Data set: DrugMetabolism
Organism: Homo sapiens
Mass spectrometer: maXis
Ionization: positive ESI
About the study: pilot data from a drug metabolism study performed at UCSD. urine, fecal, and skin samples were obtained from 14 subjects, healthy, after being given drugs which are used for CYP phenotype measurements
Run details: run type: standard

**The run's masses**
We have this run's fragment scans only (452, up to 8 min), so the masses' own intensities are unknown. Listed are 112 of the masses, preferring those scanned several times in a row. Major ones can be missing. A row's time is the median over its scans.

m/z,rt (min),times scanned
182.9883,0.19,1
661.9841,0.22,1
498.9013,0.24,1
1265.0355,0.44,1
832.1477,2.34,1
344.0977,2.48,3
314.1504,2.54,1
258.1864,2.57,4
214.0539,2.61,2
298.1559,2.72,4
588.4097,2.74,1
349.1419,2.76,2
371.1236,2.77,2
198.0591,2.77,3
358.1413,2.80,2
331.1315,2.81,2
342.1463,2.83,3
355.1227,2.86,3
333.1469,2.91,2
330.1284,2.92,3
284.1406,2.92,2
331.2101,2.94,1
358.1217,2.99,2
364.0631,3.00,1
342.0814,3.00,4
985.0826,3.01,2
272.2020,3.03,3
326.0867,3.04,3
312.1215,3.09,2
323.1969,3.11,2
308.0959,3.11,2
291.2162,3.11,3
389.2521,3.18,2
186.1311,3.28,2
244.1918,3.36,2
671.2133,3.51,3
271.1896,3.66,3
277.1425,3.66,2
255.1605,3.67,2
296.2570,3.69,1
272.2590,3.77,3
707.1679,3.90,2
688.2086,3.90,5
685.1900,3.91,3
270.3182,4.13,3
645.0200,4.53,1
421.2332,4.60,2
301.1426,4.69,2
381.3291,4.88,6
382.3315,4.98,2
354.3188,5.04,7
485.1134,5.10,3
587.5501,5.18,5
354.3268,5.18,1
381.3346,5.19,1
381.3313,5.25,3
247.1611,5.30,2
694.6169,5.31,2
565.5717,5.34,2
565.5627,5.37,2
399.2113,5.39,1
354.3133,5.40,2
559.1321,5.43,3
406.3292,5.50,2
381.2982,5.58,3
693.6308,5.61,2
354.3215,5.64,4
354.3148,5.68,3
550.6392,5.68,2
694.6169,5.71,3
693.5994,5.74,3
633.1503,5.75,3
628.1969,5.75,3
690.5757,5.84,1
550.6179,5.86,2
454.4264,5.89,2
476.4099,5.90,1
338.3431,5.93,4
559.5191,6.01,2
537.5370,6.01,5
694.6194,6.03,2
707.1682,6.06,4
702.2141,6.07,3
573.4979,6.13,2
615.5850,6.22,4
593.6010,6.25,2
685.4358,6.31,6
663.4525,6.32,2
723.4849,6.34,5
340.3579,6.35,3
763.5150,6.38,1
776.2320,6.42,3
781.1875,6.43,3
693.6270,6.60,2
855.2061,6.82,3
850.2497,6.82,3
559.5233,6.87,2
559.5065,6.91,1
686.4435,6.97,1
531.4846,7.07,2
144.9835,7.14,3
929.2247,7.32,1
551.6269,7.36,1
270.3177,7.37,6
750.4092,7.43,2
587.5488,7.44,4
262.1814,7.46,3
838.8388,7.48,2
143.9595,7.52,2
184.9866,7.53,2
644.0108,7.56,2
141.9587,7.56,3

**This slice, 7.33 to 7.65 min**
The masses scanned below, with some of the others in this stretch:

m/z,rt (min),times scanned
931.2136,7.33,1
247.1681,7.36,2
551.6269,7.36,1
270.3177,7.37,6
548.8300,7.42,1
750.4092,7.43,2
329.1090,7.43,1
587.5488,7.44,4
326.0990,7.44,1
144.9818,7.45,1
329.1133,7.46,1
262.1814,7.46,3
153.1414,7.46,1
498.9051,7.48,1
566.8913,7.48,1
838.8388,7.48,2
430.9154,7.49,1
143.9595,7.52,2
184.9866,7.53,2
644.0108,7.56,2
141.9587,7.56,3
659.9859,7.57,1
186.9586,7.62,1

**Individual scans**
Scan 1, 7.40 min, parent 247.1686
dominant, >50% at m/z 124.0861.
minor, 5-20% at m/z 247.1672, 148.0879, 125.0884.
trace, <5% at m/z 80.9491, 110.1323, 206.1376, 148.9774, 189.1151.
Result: Best ion formula, uncertain: C16H23O2+. (p = 0.54)

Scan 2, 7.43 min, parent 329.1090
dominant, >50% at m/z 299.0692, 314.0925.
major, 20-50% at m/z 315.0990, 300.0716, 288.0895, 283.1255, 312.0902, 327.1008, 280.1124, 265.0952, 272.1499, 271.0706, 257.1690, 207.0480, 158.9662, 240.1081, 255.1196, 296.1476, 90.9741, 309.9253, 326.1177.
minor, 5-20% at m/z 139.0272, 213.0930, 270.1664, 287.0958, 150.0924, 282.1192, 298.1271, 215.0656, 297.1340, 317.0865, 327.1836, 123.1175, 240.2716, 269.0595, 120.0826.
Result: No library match. No confident formula. Mass differences fit C2H2O to 287.0958. By mass alone: 123.1175 C9H15+.

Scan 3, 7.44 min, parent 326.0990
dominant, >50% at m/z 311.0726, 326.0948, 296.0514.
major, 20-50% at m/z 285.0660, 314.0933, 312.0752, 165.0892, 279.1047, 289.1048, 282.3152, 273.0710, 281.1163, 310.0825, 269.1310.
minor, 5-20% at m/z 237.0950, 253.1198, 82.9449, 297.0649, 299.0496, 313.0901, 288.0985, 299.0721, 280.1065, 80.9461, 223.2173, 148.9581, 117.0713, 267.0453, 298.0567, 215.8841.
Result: Best ion formula, uncertain: C16H17NNaO5+.

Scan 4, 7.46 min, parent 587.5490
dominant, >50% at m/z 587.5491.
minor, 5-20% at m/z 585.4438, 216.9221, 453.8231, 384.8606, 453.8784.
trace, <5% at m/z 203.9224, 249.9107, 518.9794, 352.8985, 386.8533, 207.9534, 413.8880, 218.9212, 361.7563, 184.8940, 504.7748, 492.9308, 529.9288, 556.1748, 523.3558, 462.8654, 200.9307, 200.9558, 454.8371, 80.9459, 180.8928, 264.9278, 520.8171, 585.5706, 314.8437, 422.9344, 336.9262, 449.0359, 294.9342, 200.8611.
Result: Ion formula C36H72N2NaO2+; adduct and structure open. This ion alone may not settle the call.

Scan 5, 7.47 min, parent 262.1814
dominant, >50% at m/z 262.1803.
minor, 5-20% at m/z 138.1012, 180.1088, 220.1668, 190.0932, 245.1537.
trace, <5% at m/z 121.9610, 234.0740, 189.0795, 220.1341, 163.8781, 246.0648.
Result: Best ion formula, uncertain: C16H24NO2+. This scan alone may not settle the call.

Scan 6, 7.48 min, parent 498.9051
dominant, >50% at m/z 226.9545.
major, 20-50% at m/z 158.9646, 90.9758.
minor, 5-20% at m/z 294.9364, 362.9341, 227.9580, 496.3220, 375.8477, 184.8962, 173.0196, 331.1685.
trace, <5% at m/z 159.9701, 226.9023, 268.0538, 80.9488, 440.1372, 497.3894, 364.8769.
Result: Likely salt cluster ion. (p = 0.80)

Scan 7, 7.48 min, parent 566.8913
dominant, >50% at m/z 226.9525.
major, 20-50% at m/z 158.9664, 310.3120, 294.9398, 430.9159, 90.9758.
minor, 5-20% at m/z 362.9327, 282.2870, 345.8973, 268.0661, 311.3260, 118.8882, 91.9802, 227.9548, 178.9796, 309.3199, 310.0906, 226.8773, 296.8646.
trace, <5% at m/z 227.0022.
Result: Likely salt cluster ion. This scan alone may not settle the call. (p = 0.75)

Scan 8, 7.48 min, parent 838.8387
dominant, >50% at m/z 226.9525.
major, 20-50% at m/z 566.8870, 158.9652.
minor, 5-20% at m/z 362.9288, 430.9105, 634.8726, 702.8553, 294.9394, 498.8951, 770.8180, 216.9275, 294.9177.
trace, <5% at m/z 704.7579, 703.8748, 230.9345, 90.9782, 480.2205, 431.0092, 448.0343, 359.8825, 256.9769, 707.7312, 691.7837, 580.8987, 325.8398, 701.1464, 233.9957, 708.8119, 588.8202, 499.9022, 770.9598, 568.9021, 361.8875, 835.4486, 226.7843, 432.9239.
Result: Likely salt cluster ion. (p = 0.77)

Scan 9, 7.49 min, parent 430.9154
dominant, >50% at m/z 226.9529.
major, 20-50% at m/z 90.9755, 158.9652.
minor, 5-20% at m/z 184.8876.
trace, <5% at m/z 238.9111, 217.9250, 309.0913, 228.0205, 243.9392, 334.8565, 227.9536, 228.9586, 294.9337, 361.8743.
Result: Likely salt cluster ion. (p = 0.80)

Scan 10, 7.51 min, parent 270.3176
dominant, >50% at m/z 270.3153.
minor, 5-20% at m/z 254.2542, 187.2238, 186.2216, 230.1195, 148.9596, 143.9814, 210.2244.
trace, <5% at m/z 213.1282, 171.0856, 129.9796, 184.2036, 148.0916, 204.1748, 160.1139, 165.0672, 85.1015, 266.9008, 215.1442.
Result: Ion formula C18H40N+; adduct and structure open. This scan alone may not settle the call.

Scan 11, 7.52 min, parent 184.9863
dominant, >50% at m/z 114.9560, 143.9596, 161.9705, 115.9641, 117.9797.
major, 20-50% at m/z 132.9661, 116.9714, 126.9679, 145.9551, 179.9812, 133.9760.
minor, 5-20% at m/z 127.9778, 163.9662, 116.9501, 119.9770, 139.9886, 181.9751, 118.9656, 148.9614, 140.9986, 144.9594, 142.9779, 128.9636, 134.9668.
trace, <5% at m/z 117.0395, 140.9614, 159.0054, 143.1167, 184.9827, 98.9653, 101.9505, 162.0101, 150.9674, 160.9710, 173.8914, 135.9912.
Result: Likely inorganic or metal-containing ion. (p = 0.80)

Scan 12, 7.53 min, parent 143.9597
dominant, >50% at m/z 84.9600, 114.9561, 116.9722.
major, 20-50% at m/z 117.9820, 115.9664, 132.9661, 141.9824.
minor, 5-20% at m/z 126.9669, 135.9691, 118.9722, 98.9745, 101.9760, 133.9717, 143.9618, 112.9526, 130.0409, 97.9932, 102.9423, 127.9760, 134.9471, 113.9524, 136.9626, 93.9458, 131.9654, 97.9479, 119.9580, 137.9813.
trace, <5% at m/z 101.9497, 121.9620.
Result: Likely inorganic or metal-containing ion. (p = 0.80)

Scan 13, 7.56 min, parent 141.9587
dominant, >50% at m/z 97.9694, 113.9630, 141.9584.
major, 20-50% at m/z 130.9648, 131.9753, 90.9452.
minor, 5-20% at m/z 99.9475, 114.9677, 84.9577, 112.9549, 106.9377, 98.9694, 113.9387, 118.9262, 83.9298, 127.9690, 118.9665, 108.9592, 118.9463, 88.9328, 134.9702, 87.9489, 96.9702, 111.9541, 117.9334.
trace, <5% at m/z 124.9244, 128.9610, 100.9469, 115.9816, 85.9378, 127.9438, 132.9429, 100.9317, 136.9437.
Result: Likely inorganic or metal-containing ion. (p = 0.80)

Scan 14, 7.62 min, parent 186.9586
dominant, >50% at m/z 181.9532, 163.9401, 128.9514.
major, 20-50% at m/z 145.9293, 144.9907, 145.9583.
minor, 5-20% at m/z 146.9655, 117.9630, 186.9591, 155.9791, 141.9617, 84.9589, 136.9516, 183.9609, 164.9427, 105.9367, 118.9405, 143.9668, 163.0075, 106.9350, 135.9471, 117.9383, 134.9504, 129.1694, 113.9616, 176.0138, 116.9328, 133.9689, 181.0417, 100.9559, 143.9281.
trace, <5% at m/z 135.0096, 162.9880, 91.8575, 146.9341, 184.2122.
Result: Likely inorganic or metal-containing ion. (p = 0.80)

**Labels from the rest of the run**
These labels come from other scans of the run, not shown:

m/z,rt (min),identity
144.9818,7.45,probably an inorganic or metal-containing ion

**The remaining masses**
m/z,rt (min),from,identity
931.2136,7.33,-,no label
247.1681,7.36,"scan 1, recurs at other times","tentatively C16H23O2+ (perhaps background, or a peak's tail)"
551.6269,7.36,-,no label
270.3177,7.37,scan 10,probably C18H40N+
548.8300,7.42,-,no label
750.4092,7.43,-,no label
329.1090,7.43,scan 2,no label
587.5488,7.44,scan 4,probably C36H72N2NaO2+
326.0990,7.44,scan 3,tentatively C16H17NNaO5+
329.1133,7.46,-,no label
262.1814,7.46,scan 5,tentatively C16H24NO2+
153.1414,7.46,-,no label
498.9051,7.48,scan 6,probably a salt cluster ion
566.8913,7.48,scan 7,probably a salt cluster ion
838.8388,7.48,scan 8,probably a salt cluster ion
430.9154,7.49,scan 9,probably a salt cluster ion
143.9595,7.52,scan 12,probably an inorganic or metal-containing ion
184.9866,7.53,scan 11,probably an inorganic or metal-containing ion
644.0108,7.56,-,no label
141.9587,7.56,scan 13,probably an inorganic or metal-containing ion
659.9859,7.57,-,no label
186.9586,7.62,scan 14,probably an inorganic or metal-containing ion